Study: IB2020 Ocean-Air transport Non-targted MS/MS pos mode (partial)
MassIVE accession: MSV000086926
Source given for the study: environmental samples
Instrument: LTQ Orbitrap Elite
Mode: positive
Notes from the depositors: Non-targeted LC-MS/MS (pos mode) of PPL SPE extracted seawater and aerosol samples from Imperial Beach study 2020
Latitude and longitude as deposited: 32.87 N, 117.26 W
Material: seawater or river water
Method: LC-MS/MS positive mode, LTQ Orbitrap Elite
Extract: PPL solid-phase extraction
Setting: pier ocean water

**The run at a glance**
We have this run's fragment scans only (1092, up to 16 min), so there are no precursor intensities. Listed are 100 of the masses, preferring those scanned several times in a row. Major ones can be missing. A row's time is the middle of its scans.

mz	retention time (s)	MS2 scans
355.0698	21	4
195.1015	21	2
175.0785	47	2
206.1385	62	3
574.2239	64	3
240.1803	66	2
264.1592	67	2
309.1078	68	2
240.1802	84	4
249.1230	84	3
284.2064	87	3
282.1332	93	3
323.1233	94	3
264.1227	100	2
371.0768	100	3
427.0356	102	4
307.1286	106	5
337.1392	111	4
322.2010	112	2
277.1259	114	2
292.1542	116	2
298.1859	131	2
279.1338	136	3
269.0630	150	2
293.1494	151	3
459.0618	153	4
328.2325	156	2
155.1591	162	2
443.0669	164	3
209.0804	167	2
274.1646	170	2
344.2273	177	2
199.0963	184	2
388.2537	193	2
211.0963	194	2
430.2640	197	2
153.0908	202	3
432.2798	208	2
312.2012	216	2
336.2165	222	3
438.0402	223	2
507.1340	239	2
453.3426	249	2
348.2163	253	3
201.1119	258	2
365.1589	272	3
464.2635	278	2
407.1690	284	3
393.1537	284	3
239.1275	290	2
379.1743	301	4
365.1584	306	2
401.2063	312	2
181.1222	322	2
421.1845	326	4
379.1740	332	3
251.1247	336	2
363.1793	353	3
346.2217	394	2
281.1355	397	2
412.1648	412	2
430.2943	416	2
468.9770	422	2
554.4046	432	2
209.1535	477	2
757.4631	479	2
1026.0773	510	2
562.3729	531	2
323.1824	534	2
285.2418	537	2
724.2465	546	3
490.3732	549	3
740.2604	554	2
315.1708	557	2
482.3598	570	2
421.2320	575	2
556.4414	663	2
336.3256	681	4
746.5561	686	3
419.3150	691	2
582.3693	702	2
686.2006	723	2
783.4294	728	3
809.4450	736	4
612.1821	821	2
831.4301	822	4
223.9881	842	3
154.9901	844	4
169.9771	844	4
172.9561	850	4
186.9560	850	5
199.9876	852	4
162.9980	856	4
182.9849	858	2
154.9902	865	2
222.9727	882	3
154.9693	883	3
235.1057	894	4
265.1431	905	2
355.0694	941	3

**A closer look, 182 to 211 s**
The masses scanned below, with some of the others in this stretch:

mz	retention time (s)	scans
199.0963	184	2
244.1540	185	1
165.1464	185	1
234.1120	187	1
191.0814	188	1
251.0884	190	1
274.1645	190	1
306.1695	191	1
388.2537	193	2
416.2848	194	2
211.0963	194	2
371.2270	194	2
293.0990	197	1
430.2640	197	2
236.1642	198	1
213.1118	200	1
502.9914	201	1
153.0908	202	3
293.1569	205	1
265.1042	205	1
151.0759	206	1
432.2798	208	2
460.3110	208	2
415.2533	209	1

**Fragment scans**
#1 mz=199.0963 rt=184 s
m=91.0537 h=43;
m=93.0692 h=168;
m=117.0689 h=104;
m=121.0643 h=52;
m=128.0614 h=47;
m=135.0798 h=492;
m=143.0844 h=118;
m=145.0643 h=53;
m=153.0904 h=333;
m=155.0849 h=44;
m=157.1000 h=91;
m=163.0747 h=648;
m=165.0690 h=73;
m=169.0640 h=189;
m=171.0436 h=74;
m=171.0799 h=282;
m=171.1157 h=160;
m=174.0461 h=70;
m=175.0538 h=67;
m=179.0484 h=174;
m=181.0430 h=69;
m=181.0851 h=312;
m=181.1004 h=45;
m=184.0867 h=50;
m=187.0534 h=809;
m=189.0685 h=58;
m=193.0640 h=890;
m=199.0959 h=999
Composition C10H15O4+; not identified further. A better scan would help confirm this.

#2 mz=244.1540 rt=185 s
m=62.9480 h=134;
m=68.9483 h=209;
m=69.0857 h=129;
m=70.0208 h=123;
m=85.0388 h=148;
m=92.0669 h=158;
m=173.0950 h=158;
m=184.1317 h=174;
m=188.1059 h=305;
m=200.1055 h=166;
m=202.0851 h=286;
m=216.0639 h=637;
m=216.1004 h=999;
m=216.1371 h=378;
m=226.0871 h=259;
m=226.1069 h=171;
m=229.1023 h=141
Composition C12H22NO4+; not identified further. A better scan would help confirm this.

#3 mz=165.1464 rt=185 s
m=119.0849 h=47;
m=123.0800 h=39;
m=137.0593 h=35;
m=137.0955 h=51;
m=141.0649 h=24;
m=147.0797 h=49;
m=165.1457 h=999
Ion formula probably C11H18N+. What was isolated is the M+1 isotope of that ion.

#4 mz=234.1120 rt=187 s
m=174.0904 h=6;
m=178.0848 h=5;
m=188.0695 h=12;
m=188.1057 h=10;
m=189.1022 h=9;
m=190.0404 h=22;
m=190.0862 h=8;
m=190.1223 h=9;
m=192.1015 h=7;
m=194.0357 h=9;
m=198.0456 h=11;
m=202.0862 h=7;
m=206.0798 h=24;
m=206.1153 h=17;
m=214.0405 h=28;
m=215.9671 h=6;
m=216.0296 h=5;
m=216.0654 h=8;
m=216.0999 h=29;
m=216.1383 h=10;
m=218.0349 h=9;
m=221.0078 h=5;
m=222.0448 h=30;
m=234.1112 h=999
Composition C13H16NO3+; not identified further.

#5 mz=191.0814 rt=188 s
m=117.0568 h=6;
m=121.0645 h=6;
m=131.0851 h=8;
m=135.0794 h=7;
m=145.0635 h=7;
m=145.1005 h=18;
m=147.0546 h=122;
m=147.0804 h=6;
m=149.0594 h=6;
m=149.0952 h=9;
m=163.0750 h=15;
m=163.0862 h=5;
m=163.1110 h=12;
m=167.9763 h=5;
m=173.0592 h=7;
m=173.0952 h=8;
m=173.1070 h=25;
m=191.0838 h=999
Formula candidates: C10H11N2O2+, score 0.80. Assuming C10H11N2O2+: assigned ions: 163.0862 C9H11N2O+, 147.0546 C8H7N2O+, 135.0794 C9H11O+, 121.0645 C8H9O+.

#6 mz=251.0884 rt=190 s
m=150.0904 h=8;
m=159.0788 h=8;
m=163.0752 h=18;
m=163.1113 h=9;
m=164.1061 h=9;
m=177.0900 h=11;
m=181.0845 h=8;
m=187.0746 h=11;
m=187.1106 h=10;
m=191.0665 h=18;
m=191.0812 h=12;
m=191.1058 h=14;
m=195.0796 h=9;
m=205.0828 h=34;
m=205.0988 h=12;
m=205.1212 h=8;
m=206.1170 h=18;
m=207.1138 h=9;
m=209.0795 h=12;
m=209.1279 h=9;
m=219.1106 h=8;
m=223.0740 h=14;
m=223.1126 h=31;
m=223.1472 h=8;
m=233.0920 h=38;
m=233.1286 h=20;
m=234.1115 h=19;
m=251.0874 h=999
Ion formula probably C11H16NaO5+. Another ion of the same compound would help confirm this.

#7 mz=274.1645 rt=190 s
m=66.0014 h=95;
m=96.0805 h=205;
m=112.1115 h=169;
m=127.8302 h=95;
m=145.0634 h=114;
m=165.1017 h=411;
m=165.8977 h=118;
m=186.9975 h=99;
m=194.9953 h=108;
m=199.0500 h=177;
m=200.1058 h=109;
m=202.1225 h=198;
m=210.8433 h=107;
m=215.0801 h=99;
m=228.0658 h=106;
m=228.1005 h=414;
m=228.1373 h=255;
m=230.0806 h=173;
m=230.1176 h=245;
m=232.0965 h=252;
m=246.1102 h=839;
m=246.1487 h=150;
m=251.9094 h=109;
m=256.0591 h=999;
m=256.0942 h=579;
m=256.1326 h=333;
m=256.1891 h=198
Precursor loses C6H10O5 to 112.1115. Small ions: 165.1017 C9H13N2O+, 112.1115 C7H14N+, 96.0805 C6H10N+.

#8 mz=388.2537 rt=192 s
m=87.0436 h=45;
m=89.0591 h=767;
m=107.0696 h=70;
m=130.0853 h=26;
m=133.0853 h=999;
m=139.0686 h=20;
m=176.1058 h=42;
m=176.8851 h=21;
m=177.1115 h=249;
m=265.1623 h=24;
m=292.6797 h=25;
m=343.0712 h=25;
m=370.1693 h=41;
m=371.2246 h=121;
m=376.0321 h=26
Likely Octaethylene glycol, OCCOCCOCCOCCOCCOCCOCCOCCO (C16H34O9, [M+NH4]+). (p = 0.90). Class: Organooxygen compounds.
Annotated peaks:
  87.0436 = C4H7O2+
  89.0591 = C4H9O2+ (piece *CCOCCO)
  107.0696 = C4H11O3+ (piece *OCCOCCO)
  133.0853 = C6H13O3+ (piece *CCOCCOCCO)
  176.1058 = C11H14NO+
  177.1115 = C8H17O4+ (piece *CCOCCOCCOCCO)
  371.2246 = C16H35O9+ (loss of NH3)
Structure candidates for C16H34O9 [M+NH4]+, most likely first:
  Octaethylene glycol, OCCOCCOCCOCCOCCOCCOCCOCCO, p=90%
  not listed, p=10%

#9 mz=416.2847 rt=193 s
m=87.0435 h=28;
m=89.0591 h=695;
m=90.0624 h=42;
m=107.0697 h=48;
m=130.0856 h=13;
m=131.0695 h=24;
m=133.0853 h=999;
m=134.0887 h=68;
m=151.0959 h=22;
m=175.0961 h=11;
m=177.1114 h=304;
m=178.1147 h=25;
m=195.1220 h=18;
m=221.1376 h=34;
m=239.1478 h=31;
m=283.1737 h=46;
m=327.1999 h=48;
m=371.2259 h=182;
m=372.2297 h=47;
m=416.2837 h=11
Ion C18H42NO9+, likely [M+NH4]+ of C18H38O9; structure open. (p = 0.84).
Annotated peaks:
  89.0591 = C4H9O2+
  107.0697 = C4H11O3+
  133.0853 = C6H13O3+
  177.1114 = C8H17O4+
  283.1737 = C12H27O7+
  327.1999 = C14H31O8+ (loss of C4H11NO)
  371.2259 = C16H35O9+ (loss of C2H7N)
  416.2837 = C18H42NO9+ (precursor)
Structure candidates for C18H38O9 [M+NH4]+, most likely first:
  3,6,9,12,15,18,21,24-octaoxahexacosan-1-ol, CCOCCOCCOCCOCCOCCOCCOCCOCCO, p=41%
  not listed, p=59%

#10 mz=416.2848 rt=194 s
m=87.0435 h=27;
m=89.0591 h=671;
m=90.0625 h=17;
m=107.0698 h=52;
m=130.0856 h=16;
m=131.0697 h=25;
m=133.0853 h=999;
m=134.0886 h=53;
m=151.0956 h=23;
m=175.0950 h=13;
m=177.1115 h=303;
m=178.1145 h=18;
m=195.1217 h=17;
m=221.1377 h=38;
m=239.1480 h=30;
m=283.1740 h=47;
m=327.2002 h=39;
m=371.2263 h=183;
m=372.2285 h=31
Ion C18H42NO9+, likely [M+NH4]+ of C18H38O9; structure open. (p = 0.84).
Annotated peaks:
  89.0591 = C4H9O2+
  107.0698 = C4H11O3+
  133.0853 = C6H13O3+
  177.1115 = C8H17O4+
  283.1740 = C12H27O7+
  371.2263 = C16H35O9+ (loss of C2H7N)
Structure candidates for C18H38O9 [M+NH4]+, most likely first:
  3,6,9,12,15,18,21,24-octaoxahexacosan-1-ol, CCOCCOCCOCCOCCOCCOCCOCCOCCO, p=41%
  not listed, p=59%

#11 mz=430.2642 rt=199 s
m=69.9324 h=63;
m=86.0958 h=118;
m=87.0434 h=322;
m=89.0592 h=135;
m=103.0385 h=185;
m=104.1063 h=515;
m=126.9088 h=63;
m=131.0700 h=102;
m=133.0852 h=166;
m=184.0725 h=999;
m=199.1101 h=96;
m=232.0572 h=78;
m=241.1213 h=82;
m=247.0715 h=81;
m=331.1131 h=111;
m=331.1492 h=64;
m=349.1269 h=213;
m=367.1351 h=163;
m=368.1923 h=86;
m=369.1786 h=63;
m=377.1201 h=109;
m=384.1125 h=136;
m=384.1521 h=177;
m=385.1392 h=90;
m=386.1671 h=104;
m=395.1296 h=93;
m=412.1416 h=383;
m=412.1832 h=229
Small ions: 133.0852 C6H13O3+, 131.0700 C6H11O3+, 104.1063 C5H14NO+, 103.0385 C4H7O3+, 89.0592 C4H9O2+, 87.0434 C4H7O2+, 86.0958 C5H12N+. Commonly read as 133.0852 (polyethylene glycol unit), 104.1063 (choline), though other structures fit.

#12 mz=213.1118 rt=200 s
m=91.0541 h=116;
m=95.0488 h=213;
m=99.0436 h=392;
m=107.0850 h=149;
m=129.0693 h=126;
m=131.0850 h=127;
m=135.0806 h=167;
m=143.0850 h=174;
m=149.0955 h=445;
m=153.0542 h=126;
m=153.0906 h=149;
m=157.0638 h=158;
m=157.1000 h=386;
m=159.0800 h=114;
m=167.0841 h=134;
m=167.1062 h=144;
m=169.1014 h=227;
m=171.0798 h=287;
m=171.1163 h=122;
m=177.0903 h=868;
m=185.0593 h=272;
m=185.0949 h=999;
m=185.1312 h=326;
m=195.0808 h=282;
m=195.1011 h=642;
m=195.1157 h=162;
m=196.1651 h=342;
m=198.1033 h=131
Ion C11H17O4+, likely [M+H]+ of C11H16O4; structure open.

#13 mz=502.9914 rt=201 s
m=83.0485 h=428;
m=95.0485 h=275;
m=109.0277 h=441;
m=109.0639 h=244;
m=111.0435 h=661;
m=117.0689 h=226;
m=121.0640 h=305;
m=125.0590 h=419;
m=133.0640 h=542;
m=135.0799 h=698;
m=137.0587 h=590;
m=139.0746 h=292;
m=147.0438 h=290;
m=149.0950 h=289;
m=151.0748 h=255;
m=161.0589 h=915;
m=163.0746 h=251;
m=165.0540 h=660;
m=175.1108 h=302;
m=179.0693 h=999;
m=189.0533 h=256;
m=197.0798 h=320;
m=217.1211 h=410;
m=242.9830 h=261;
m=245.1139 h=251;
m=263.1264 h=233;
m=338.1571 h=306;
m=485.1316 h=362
Small ions: 151.0748 C9H11O2+, 149.0950 C10H13O+, 135.0799 C9H11O+, 125.0590 C7H9O2+, 121.0640 C8H9O+, 117.0689 C9H9+, 111.0435 C6H7O2+, 109.0639 C7H9O+, 109.0277 C6H5O2+, 95.0485 C6H7O+, 83.0485 C5H7O+.

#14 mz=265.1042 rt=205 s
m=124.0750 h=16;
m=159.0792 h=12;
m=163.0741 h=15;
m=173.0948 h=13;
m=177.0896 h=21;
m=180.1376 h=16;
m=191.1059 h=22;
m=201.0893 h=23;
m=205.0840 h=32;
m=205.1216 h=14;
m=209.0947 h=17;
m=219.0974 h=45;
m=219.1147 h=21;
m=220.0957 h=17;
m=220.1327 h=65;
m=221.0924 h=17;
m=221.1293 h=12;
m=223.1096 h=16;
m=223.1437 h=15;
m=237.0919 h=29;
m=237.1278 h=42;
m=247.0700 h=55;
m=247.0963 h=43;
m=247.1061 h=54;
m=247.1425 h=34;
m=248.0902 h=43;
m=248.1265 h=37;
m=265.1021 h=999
Ion formula probably C12H18NaO5+. This spectrum alone may not be enough to confirm it.

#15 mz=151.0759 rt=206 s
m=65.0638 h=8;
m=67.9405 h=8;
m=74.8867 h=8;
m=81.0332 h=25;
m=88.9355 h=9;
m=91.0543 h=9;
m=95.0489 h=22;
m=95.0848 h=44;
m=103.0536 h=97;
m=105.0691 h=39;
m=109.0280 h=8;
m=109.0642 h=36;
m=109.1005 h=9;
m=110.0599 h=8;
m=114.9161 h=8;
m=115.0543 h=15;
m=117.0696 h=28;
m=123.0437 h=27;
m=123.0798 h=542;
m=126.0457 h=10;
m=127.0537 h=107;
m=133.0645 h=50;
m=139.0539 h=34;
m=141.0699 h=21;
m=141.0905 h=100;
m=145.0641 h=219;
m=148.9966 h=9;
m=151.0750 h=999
Precursor loses CO to 123.0798. Small ions: 123.0798 C8H11O+, 117.0696 C9H9+, 109.0642 C7H9O+, 105.0691 C8H9+, 103.0536 C8H7+, 95.0848 C7H11+.

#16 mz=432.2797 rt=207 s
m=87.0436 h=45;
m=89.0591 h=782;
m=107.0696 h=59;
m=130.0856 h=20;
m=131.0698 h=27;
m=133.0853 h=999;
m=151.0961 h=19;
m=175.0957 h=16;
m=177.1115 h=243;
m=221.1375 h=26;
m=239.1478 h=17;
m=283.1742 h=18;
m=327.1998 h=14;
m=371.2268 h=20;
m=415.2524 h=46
Likely Nonaethylene glycol, OCCOCCOCCOCCOCCOCCOCCOCCOCCO (C18H38O10, [M+NH4]+). (p = 0.88). Class: Organooxygen compounds.
Annotated peaks:
  87.0436 = C4H7O2+
  89.0591 = C4H9O2+ (piece *CCOCCO)
  107.0696 = C4H11O3+ (piece *OCCOCCO)
  133.0853 = C6H13O3+ (piece *CCOCCOCCO)
  177.1115 = C8H17O4+ (piece *CCOCCOCCOCCO)
  415.2524 = C18H39O10+ (loss of NH3)
Structure candidates for C18H38O10 [M+NH4]+, most likely first:
  Nonaethylene glycol, OCCOCCOCCOCCOCCOCCOCCOCCOCCO, p=88%
  not listed, p=12%

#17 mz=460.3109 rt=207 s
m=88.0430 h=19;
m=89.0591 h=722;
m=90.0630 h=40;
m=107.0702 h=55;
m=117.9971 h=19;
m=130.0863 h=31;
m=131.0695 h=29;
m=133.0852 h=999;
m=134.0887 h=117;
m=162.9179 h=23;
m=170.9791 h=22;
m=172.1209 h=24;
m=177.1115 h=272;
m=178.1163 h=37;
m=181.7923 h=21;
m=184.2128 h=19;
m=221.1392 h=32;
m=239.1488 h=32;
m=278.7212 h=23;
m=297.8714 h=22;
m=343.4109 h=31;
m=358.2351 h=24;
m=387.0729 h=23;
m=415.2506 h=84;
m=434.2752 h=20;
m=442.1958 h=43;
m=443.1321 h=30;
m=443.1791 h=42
[M+NH4]+ of C20H42O10; best candidate, uncertain: PEG-10EO, CCOCCOCCOCCOCCOCCOCCOCCOCCOCCO. (p = 0.52).
Annotated peaks:
  89.0591 = C4H9O2+
  107.0702 = C4H11O3+
  133.0852 = C6H13O3+
  177.1115 = C8H17O4+
  415.2506 = C18H39O10+ (loss of C2H7N)
Structure candidates for C20H42O10 [M+NH4]+, most likely first:
  PEG-10EO, CCOCCOCCOCCOCCOCCOCCOCCOCCOCCO, p=52%
  not listed, p=48%

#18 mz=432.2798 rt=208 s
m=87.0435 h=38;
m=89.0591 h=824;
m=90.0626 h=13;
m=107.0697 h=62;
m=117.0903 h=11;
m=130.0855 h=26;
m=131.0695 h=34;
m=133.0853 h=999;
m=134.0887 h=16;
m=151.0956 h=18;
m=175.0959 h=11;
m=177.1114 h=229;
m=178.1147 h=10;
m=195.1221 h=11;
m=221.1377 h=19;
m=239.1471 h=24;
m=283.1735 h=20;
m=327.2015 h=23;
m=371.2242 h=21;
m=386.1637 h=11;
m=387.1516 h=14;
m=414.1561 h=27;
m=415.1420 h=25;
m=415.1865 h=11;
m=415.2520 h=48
Likely Nonaethylene glycol, OCCOCCOCCOCCOCCOCCOCCOCCOCCO (C18H38O10, [M+NH4]+). (p = 0.87).
Annotated peaks:
  89.0591 = C4H9O2+ (piece *CCOCCO)
  107.0697 = C4H11O3+ (piece *OCCOCCO)
  133.0853 = C6H13O3+ (piece *CCOCCOCCO)
  177.1114 = C8H17O4+ (piece *CCOCCOCCOCCO)
  415.2520 = C18H39O10+ (loss of NH3)
Structure candidates for C18H38O10 [M+NH4]+, most likely first:
  Nonaethylene glycol, OCCOCCOCCOCCOCCOCCOCCOCCOCCO, p=87%
  not listed, p=13%

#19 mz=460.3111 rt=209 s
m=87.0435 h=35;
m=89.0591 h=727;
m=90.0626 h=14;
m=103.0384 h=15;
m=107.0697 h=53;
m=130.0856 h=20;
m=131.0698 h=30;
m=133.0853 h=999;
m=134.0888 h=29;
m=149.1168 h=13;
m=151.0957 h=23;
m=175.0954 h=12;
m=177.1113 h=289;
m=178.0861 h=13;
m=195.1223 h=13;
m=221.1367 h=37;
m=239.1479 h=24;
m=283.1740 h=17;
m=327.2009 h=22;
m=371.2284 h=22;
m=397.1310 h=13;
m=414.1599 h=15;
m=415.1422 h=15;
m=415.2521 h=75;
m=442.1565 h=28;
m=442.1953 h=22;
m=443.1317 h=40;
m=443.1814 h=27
[M+NH4]+ of C20H42O10; best candidate, uncertain: PEG-10EO, CCOCCOCCOCCOCCOCCOCCOCCOCCOCCO. (p = 0.54).
Annotated peaks:
  89.0591 = C4H9O2+
  107.0697 = C4H11O3+
  133.0853 = C6H13O3+
  177.1113 = C8H17O4+
  415.2521 = C18H39O10+ (loss of C2H7N)
Structure candidates for C20H42O10 [M+NH4]+, most likely first:
  PEG-10EO, CCOCCOCCOCCOCCOCCOCCOCCOCCOCCO, p=54%
  not listed, p=46%

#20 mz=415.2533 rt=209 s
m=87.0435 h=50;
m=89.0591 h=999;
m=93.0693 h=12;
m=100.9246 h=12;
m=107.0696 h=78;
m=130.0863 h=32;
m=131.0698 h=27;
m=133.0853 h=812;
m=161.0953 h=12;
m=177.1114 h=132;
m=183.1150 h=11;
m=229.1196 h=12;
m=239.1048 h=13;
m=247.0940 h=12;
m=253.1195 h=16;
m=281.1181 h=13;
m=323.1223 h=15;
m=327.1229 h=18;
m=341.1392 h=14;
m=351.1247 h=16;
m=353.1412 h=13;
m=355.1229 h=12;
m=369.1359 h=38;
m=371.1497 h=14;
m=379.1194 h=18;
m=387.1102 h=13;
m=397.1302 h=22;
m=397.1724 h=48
Elutes with scan 16, and the two masses fit one molecule, C18H38O10, as [M+NH4]+ there and [M+H]+ here. Nonaethylene glycol, OCCOCCOCCOCCOCCOCCOCCOCCOCCO or a close isomer (C18H38O10, [M+H]+). (p = 0.93).
Annotated peaks:
  87.0435 = C4H7O2+
  89.0591 = C4H9O2+
  107.0696 = C4H11O3+
  133.0853 = C6H13O3+
  177.1114 = C8H17O4+
Structure candidates for C18H38O10 [M+H]+, most likely first:
  Nonaethylene glycol, OCCOCCOCCOCCOCCOCCOCCOCCOCCO, p=46%
  not listed, p=54%

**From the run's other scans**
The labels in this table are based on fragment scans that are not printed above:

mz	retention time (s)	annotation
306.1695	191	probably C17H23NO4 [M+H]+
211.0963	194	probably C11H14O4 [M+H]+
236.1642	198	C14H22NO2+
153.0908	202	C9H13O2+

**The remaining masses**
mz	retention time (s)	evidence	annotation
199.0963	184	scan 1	probably C10H15O4+
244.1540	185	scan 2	probably C12H22NO4+
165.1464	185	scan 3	perhaps an isotope peak of C11H18N+
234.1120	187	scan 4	probably C13H16NO3+
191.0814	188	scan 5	no label
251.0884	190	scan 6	tentatively C11H16NaO5+
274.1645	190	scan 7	no label
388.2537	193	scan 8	likely Octaethylene glycol, C16H34O9 [M+NH4]+, usually a lab contaminant
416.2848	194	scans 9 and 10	probably C18H38O9 [M+NH4]+, in a PEG-type series, so probably a contaminant
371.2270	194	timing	probably [M+H]+ of the molecule that gives 388.2537 (likely Octaethylene glycol), usually a lab contaminant
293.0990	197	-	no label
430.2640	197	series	likely an ethoxylated polymer, in a series with steps of C2H4O
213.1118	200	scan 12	probably C11H16O4 [M+H]+
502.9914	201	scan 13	no label
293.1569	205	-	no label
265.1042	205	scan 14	tentatively C12H18NaO5+
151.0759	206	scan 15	no label
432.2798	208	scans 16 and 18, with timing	probably [M+NH4]+ of the molecule that gives 415.2533 (Nonaethylene glycol or an isomer), usually a lab contaminant
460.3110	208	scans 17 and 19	tentatively PEG-10EO, C20H42O10 [M+NH4]+, usually a lab contaminant
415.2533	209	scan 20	Nonaethylene glycol or an isomer, C18H38O10 [M+H]+, usually a lab contaminant

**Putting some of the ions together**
- At 193 s, 2 masses probably come from one molecule, likely Octaethylene glycol (C16H34O9), usually a lab contaminant: 388.2537 [M+NH4]+ and 371.2270 [M+H]+.
- At 209 s, 2 masses probably come from one molecule, Nonaethylene glycol or an isomer (C18H38O10), usually a lab contaminant: 415.2533 [M+H]+ and 432.2798 [M+NH4]+.